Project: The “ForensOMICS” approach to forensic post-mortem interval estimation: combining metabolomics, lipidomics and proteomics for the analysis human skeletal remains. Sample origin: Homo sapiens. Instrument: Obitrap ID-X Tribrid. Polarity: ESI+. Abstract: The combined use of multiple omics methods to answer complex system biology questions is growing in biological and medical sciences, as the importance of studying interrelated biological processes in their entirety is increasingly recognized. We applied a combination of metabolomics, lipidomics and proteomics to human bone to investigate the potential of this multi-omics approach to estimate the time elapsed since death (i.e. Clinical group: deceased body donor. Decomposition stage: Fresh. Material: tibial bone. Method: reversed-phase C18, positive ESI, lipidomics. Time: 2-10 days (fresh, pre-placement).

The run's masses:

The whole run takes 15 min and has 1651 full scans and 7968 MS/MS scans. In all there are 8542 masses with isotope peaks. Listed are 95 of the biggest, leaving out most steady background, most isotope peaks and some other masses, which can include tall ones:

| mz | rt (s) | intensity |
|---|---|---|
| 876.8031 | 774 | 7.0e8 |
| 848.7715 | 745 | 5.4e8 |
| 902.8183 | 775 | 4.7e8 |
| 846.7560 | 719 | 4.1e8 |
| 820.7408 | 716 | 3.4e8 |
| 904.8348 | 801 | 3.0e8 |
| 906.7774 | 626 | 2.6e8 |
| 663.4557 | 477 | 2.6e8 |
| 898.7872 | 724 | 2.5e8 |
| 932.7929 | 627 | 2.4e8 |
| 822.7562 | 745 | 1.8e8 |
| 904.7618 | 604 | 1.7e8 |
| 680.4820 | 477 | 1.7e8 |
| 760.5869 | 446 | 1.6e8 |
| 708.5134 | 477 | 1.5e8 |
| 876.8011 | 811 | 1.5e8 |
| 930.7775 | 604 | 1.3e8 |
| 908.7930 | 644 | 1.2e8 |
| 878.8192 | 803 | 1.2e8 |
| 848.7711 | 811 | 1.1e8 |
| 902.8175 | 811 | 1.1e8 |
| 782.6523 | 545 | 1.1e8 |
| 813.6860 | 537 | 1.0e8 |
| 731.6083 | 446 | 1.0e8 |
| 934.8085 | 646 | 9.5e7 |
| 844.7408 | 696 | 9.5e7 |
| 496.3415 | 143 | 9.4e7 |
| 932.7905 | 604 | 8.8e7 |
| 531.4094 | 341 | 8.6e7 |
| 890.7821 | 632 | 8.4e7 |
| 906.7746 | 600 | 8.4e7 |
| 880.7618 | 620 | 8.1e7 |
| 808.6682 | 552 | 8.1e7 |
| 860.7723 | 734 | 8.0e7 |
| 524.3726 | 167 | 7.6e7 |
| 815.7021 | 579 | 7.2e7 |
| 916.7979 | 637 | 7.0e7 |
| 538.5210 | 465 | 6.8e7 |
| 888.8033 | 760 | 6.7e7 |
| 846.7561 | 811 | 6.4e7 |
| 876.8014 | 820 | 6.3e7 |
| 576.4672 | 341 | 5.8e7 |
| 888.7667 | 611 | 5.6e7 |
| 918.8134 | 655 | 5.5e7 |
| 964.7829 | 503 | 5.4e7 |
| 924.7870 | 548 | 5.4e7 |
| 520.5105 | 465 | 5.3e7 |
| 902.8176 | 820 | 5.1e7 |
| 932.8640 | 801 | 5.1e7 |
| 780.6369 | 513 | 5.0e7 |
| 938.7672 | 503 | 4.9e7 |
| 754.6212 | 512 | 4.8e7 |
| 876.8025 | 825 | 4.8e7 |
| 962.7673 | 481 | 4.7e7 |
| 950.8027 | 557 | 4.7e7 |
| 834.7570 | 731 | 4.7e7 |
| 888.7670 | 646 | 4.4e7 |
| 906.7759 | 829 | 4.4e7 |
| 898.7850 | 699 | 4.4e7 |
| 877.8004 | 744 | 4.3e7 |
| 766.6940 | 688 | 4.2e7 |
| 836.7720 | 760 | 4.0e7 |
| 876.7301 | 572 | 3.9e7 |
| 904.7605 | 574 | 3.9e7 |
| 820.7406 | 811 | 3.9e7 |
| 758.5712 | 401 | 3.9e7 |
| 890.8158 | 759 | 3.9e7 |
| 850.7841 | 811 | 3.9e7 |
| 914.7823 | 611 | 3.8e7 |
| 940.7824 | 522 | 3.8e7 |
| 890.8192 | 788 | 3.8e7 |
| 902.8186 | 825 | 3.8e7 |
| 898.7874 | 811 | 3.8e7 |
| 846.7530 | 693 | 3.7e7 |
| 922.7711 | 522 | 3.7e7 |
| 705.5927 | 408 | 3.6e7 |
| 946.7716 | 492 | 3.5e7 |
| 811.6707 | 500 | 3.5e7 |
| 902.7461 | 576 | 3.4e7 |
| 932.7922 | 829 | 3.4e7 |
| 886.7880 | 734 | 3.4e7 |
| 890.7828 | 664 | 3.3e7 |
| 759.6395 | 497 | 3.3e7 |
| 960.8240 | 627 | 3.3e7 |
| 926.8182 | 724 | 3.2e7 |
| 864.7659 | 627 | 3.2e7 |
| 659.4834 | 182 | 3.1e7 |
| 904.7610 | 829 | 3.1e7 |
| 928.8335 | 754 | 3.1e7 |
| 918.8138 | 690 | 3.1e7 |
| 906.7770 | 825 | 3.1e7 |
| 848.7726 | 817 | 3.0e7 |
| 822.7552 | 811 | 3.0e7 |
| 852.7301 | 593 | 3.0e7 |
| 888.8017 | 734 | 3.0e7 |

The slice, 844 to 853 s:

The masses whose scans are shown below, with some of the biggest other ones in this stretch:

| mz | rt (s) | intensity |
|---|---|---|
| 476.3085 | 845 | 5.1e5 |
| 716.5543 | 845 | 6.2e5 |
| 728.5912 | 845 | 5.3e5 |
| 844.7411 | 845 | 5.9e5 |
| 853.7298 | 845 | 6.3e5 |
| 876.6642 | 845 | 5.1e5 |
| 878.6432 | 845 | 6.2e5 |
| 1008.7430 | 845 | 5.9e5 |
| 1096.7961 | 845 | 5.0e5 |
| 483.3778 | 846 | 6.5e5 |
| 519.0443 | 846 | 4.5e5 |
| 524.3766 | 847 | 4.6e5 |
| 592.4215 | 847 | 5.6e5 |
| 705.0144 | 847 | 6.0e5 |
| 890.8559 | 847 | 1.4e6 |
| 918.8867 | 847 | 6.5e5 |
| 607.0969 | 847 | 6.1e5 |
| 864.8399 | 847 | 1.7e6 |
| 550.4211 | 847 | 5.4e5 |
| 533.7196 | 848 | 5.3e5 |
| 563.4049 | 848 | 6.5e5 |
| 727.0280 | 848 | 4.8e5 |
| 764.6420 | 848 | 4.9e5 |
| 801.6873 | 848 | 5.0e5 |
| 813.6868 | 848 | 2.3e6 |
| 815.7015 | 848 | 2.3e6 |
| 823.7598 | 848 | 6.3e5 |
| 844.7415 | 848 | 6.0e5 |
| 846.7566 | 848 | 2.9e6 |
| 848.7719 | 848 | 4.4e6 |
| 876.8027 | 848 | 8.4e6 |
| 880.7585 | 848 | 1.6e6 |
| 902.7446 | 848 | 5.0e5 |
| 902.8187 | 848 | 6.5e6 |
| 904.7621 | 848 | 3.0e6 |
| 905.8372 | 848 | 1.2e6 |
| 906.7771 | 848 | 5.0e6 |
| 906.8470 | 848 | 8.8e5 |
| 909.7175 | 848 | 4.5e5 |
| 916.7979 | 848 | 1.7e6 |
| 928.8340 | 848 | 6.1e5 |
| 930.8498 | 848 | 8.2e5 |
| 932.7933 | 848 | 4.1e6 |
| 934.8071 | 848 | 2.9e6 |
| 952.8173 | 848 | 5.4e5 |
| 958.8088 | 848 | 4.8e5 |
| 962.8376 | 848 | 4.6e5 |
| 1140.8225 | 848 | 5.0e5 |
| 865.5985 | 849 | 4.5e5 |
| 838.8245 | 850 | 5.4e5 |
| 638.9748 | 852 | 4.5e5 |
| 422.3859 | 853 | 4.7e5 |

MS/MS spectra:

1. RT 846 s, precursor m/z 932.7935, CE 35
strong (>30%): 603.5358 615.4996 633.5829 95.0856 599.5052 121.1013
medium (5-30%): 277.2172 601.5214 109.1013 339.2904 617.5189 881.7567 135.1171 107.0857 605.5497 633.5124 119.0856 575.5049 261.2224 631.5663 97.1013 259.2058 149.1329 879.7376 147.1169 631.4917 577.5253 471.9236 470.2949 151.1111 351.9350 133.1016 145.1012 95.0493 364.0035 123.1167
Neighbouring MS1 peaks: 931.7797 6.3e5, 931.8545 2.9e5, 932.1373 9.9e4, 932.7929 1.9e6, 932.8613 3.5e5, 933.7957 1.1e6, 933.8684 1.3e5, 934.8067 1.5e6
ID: Ion C57H106NO8+, likely [M+NH4]+ of C57H102O8; structure open. Confidence 0.92. Class: Glycerolipids.
Peak assignments: 633.5829 = C41H77O4+; 631.5663 = C41H75O4+; 631.4917 = C39H67O6+; 615.4996 = C39H67O5+; 605.5497 = C39H73O4+; 603.5358 = C39H71O4+; 601.5214 = C39H69O4+; 599.5052 = C39H67O4+; 575.5049 = C37H67O4+; 339.2904 = C21H39O3+; 277.2172 = C18H29O2+; 261.2224 = C18H29O+; 259.2058 = C18H27O+; 151.1111 = C10H15O+; 149.1329 = C11H17+; 147.1169 = C11H15+; 145.1012 = C11H13+; 133.1016 = C10H13+; 123.1167 = C9H15+; 119.0856 = C9H11+; 109.1013 = C8H13+; 107.0857 = C8H11+; 97.1013 = C7H13+; 95.0856 = C7H11+; 95.0493 = C6H7O+

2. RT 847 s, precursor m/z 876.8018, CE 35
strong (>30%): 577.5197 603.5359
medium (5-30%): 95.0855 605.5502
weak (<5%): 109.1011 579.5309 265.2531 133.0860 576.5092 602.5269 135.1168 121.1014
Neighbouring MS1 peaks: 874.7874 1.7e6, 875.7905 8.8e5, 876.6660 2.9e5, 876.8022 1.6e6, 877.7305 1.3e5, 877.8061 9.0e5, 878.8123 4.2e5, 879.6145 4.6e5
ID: Lipid: TG 52:2 (C55H102O6, [M+NH4]+).
Peak assignments: 605.5502 = C39H73O4+; 603.5359 = C39H71O4+; 577.5197 = C37H69O4+; 265.2531 = C18H33O+; 109.1011 = C8H13+; 95.0855 = C7H11+

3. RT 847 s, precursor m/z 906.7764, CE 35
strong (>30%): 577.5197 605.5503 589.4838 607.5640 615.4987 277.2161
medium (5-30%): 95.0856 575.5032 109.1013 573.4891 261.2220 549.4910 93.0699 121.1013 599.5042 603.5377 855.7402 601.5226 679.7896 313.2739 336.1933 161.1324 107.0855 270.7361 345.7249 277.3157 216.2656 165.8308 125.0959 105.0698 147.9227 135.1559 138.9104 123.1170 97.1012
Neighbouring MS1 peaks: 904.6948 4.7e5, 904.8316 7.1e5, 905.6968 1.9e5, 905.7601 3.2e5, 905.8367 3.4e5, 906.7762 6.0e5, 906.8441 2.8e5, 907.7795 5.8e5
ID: Tentative composition C55H104NO8+.
Peak assignments: 607.5640 = C39H75O4+; 605.5503 = C39H73O4+; 603.5377 = C39H71O4+; 589.4838 = C37H65O5+; 577.5197 = C37H69O4+; 575.5032 = C37H67O4+; 573.4891 = C37H65O4+; 336.1933 = C19H28O5+•; 313.2739 = C19H37O3+; 277.2161 = C18H29O2+; 261.2220 = C18H29O+; 161.1324 = C12H17+; 125.0959 = C8H13O+; 123.1170 = C9H15+; 109.1013 = C8H13+; 107.0855 = C8H11+; 105.0698 = C8H9+; 97.1012 = C7H13+; 95.0856 = C7H11+; 93.0699 = C7H9+

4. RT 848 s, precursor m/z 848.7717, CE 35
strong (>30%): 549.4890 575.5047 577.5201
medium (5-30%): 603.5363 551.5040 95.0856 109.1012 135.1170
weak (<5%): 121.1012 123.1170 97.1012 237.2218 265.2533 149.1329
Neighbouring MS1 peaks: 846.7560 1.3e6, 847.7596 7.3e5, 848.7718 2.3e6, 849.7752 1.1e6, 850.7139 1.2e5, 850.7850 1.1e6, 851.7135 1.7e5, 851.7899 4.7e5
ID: Level 3: TG 50:2 | C53H98O6 | [M+NH4]+.
Peak assignments: 603.5363 = C39H71O4+; 577.5201 = C37H69O4+; 575.5047 = C37H67O4+; 551.5040 = C35H67O4+; 549.4890 = C35H65O4+; 237.2218 = C16H29O+; 123.1170 = C9H15+; 109.1012 = C8H13+; 97.1012 = C7H13+; 95.0856 = C7H11+

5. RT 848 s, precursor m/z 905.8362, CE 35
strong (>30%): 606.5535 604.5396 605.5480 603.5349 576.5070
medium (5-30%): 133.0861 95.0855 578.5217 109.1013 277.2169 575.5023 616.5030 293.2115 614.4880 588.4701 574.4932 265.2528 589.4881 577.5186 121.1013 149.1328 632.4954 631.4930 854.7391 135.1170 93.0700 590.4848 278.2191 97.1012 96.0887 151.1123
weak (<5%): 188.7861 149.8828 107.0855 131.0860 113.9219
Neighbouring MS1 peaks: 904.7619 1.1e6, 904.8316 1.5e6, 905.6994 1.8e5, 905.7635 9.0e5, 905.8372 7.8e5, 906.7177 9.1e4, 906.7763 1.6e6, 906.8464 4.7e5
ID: Composition C57H110NO6+; not identified further. What was isolated is the M+1 isotope of that ion. The spectrum may be mixed.

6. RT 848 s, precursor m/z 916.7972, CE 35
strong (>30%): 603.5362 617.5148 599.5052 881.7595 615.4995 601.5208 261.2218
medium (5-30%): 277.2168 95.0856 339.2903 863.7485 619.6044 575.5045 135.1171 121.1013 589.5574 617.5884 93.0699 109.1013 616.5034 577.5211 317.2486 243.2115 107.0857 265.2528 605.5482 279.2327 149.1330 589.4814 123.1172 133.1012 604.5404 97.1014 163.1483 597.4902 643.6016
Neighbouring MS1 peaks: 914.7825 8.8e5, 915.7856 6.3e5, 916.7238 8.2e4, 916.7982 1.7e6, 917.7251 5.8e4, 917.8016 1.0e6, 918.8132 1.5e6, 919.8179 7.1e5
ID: Tentative composition C57H106NO7+.
Peak assignments: 881.7595 = C57H101O6+ (H2O + NH3 lost); 863.7485 = C57H99O5+ (2 H2O + NH3 lost); 643.6016 = C43H79O3+; 619.6044 = C41H79O3+; 617.5884 = C41H77O3+; 617.5148 = C39H69O5+; 615.4995 = C39H67O5+; 603.5362 = C39H71O4+; 601.5208 = C39H69O4+; 599.5052 = C39H67O4+; 589.5574 = C39H73O3+; 589.4814 = C37H65O5+; 577.5211 = C37H69O4+; 575.5045 = C37H67O4+; 339.2903 = C21H39O3+; 317.2486 = C21H33O2+; 279.2327 = C18H31O2+; 277.2168 = C18H29O2+; 265.2528 = C18H33O+; 261.2218 = C18H29O+; 243.2115 = C18H27+; 163.1483 = C12H19+; 149.1330 = C11H17+; 133.1012 = C10H13+; 123.1172 = C9H15+; 109.1013 = C8H13+; 107.0857 = C8H11+; 97.1014 = C7H13+; 95.0856 = C7H11+; 93.0699 = C7H9+

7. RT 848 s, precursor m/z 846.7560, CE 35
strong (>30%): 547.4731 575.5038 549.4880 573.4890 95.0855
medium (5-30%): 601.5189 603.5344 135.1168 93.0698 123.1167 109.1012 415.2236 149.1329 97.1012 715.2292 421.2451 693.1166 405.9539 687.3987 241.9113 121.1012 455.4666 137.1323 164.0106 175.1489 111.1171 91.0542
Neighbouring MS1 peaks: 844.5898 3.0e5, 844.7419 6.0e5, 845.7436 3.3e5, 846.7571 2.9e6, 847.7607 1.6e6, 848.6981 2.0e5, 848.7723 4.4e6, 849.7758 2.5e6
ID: triacylglycerol; TG 50:3; C53H96O6; [M+NH4]+.
Peak assignments: 603.5344 = C39H71O4+; 601.5189 = C39H69O4+; 575.5038 = C37H67O4+; 573.4890 = C37H65O4+; 549.4880 = C35H65O4+; 547.4731 = C35H63O4+; 175.1489 = C13H19+; 149.1329 = C11H17+; 137.1323 = C10H17+; 123.1167 = C9H15+; 111.1171 = C8H15+; 109.1012 = C8H13+; 97.1012 = C7H13+; 95.0855 = C7H11+; 93.0698 = C7H9+; 91.0542 = C7H7+

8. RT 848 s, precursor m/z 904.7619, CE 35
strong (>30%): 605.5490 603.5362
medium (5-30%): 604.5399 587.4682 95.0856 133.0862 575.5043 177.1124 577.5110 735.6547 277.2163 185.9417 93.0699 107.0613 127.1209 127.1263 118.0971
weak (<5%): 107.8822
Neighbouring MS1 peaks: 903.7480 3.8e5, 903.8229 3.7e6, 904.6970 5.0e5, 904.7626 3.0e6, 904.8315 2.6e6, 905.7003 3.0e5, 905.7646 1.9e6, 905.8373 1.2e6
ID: Tentative composition C53H103NNaO8+. This ion alone may not settle the call. Confidence 0.60. The spectrum may be mixed.
Peak assignments: 603.5362 = C39H71O4+; 575.5043 = C37H67O4+; 277.2163 = C18H29O2+; 95.0856 = C7H11+; 93.0699 = C7H9+

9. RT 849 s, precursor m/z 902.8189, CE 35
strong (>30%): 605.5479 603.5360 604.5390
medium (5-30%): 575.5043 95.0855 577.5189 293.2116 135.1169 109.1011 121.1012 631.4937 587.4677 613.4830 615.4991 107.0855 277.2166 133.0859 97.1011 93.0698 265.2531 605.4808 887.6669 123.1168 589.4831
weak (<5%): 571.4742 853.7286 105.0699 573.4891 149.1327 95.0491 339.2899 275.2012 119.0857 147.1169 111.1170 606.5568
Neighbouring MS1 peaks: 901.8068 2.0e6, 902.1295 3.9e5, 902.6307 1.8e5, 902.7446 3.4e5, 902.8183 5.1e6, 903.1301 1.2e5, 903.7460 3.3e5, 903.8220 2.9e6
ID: Lipid: TG 54:3 (C57H104O6, [M+NH4]+).
Peak assignments: 603.5360 = C39H71O4+; 589.4831 = C37H65O5+; 577.5189 = C37H69O4+; 575.5043 = C37H67O4+; 573.4891 = C37H65O4+; 339.2899 = C21H39O3+; 293.2116 = C18H29O3+; 277.2166 = C18H29O2+; 265.2531 = C18H33O+; 149.1327 = C11H17+; 123.1168 = C9H15+; 109.1011 = C8H13+; 107.0855 = C8H11+; 105.0699 = C8H9+; 97.1011 = C7H13+; 95.0855 = C7H11+; 95.0491 = C6H7O+; 93.0698 = C7H9+

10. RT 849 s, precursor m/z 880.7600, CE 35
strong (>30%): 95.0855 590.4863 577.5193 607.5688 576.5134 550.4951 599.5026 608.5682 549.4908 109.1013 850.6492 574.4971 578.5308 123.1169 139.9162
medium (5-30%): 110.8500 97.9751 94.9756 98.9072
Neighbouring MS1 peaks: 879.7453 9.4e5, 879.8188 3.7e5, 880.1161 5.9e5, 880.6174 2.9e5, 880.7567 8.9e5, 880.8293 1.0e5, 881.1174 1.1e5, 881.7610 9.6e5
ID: Small ions: 123.1169 C9H15+, 109.1013 C8H13+, 95.0855 C7H11+. No confident formula. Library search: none. The spectrum may be mixed.

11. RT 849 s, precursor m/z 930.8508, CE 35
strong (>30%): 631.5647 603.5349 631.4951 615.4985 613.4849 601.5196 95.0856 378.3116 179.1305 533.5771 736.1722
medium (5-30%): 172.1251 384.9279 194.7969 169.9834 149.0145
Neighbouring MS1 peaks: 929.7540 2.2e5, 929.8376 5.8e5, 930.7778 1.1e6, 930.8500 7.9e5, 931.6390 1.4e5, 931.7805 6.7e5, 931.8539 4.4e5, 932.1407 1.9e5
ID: Composition C59H112NO6+; not identified further. The spectrum may be mixed.

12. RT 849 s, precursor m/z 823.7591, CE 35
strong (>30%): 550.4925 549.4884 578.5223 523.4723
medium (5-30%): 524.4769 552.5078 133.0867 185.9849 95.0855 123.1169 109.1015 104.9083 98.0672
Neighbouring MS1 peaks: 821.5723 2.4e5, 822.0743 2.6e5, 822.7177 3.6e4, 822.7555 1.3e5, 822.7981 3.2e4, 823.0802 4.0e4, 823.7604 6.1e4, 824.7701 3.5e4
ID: Tentative composition C51H100NO6+. What was isolated is the M+1 isotope of that ion.

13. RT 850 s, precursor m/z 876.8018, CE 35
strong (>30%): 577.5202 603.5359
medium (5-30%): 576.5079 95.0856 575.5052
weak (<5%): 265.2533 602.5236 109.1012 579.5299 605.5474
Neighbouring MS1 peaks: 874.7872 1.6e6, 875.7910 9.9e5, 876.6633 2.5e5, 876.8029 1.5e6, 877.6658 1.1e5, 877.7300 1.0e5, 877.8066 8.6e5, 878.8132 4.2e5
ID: [M+NH4]+ of TG 52:2, C55H102O6 (rule-based lipid annotation).
Peak assignments: 603.5359 = C39H71O4+; 577.5202 = C37H69O4+; 575.5052 = C37H67O4+; 95.0856 = C7H11+

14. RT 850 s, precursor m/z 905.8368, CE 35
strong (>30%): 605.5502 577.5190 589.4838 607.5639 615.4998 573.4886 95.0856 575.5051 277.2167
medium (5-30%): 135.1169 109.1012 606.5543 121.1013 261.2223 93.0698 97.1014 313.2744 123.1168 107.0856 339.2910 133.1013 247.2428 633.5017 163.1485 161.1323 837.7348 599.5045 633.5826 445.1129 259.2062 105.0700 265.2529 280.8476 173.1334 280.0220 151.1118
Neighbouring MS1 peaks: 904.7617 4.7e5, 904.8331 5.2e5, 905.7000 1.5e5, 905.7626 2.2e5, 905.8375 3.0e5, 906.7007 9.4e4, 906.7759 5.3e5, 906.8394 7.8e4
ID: Tentative composition C57H110NO6+. The spectrum may be mixed.

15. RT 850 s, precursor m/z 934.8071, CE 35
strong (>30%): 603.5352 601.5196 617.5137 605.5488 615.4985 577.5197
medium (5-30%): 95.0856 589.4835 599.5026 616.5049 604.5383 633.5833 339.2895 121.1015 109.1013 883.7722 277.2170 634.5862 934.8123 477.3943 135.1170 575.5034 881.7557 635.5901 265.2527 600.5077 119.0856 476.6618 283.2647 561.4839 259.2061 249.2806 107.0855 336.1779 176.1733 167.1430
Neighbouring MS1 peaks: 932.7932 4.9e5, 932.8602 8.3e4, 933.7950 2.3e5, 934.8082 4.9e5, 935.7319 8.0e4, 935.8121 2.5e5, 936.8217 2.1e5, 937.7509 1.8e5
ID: Tentative composition C57H108NO8+.
Peak assignments: 934.8123 = precursor; 633.5833 = C41H77O4+; 617.5137 = C39H69O5+; 616.5049 = C39H68O5+•; 605.5488 = C39H73O4+; 603.5352 = C39H71O4+; 601.5196 = C39H69O4+; 589.4835 = C37H65O5+; 577.5197 = C37H69O4+; 575.5034 = C37H67O4+; 477.3943 = C30H53O4+; 339.2895 = C21H39O3+; 277.2170 = C18H29O2+; 265.2527 = C18H33O+; 259.2061 = C18H27O+; 167.1430 = C11H19O+; 119.0856 = C9H11+; 109.1013 = C8H13+; 107.0855 = C8H11+; 95.0856 = C7H11+

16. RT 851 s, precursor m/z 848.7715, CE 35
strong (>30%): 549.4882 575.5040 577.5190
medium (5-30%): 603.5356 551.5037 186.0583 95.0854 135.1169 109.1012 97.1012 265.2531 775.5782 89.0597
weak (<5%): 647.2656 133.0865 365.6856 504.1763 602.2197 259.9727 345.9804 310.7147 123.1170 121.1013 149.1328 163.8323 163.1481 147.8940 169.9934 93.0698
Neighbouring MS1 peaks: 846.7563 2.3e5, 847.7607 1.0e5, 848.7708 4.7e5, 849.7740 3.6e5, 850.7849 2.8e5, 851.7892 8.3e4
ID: Lipid: TG 50:2 (C53H98O6, [M+NH4]+). Only the total of carbons and double bonds is known.
Peak assignments: 603.5356 = C39H71O4+; 577.5190 = C37H69O4+; 575.5040 = C37H67O4+; 551.5037 = C35H67O4+; 549.4882 = C35H65O4+; 265.2531 = C18H33O+; 123.1170 = C9H15+; 109.1012 = C8H13+; 97.1012 = C7H13+; 95.0854 = C7H11+

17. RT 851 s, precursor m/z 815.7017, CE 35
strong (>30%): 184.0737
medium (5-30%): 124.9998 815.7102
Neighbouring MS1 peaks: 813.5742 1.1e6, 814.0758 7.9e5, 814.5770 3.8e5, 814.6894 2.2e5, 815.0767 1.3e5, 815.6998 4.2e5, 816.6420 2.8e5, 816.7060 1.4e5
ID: Level 3: SM 42:1;O2 | C47H95N2O6P | [M+H]+.
Peak assignments: 815.7102 = precursor; 184.0737 = C5H15NO4P+; 124.9998 = C2H6O4P+

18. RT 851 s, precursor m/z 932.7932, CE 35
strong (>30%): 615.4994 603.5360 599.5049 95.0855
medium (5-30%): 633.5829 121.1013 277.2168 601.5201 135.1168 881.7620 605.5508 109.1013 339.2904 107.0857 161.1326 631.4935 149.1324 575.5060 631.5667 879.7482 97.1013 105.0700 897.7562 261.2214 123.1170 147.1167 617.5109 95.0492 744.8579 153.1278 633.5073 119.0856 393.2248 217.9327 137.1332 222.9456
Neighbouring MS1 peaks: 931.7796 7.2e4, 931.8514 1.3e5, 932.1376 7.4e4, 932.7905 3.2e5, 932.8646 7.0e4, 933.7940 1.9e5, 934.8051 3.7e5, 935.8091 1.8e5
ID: Ion C57H106NO8+, likely [M+NH4]+ of C57H102O8; structure open. Confidence 0.93. Class: Glycerolipids.
Peak assignments: 897.7562 = C57H101O7+ (H2O + NH3 lost); 633.5829 = C41H77O4+; 633.5073 = C39H69O6+; 631.5667 = C41H75O4+; 631.4935 = C39H67O6+; 615.4994 = C39H67O5+; 605.5508 = C39H73O4+; 603.5360 = C39H71O4+; 601.5201 = C39H69O4+; 599.5049 = C39H67O4+; 575.5060 = C37H67O4+; 339.2904 = C21H39O3+; 277.2168 = C18H29O2+; 261.2214 = C18H29O+; 161.1326 = C12H17+; 153.1278 = C10H17O+; 149.1324 = C11H17+; 147.1167 = C11H15+; 137.1332 = C10H17+; 123.1170 = C9H15+; 119.0856 = C9H11+; 109.1013 = C8H13+; 107.0857 = C8H11+; 105.0700 = C8H9+; 97.1013 = C7H13+; 95.0855 = C7H11+; 95.0492 = C6H7O+

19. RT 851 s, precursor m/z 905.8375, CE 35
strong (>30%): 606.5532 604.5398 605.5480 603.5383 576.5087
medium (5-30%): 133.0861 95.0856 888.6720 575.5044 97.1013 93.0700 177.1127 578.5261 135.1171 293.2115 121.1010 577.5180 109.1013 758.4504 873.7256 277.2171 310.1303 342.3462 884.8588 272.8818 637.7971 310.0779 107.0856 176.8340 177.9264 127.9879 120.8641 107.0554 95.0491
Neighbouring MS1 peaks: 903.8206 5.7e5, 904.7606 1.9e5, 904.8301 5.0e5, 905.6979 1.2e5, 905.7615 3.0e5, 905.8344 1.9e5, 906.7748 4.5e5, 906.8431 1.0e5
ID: Composition C57H110NO6+; not identified further. What was isolated is the M+1 isotope of that ion. The spectrum may be mixed.

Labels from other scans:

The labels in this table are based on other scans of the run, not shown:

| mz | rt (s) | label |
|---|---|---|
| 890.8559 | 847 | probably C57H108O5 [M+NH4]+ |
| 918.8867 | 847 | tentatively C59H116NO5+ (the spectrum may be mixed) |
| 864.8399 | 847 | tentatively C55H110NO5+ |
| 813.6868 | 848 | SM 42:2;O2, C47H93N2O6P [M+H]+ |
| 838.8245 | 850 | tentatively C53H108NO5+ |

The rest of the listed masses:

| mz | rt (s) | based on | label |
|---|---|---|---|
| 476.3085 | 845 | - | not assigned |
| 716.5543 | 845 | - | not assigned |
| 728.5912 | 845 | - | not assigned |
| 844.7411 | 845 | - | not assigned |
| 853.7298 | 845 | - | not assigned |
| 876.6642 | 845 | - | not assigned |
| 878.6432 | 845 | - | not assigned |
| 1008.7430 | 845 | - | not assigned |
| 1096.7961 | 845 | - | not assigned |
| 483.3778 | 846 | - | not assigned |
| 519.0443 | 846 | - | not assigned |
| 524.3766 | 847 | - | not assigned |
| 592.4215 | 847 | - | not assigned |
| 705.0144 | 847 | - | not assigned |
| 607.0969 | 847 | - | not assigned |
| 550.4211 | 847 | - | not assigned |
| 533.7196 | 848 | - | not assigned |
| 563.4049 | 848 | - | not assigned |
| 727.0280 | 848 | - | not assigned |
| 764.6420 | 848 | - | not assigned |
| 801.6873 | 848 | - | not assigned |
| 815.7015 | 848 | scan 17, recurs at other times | SM 42:1;O2, C47H95N2O6P [M+H]+ (perhaps background, or a peak's tail) |
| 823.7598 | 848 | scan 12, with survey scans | probably an isotope peak of 822.7560 |
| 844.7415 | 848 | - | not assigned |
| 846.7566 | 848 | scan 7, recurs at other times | TG 50:3, C53H96O6 [M+NH4]+ (perhaps background, or a peak's tail) |
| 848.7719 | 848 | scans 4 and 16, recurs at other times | TG 50:2, C53H98O6 [M+NH4]+ (perhaps background, or a peak's tail) |
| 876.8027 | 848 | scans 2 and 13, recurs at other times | TG 52:2, C55H102O6 [M+NH4]+ (perhaps background, or a peak's tail) |
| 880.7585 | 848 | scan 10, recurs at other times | not assigned (perhaps background, or a peak's tail) |
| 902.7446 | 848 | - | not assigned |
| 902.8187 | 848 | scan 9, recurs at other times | TG 54:3, C57H104O6 [M+NH4]+ (perhaps background, or a peak's tail) |
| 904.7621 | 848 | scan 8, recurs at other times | tentatively C53H103NNaO8+ (the spectrum may be mixed) (perhaps background, or a peak's tail) |
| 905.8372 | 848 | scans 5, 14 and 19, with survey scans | probably an isotope peak of 904.8316 |
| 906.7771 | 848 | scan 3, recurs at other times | tentatively C55H104NO8+ (perhaps background, or a peak's tail) |
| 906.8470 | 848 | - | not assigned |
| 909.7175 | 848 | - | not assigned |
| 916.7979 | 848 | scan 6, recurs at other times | tentatively C57H106NO7+ (perhaps background, or a peak's tail) |
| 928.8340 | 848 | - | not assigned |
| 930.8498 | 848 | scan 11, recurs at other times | probably C59H112NO6+ (the spectrum may be mixed) (perhaps background, or a peak's tail) |
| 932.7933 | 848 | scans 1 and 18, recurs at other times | probably C57H102O8 [M+NH4]+ (perhaps background, or a peak's tail) |
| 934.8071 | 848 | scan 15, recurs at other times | tentatively C57H108NO8+ (perhaps background, or a peak's tail) |
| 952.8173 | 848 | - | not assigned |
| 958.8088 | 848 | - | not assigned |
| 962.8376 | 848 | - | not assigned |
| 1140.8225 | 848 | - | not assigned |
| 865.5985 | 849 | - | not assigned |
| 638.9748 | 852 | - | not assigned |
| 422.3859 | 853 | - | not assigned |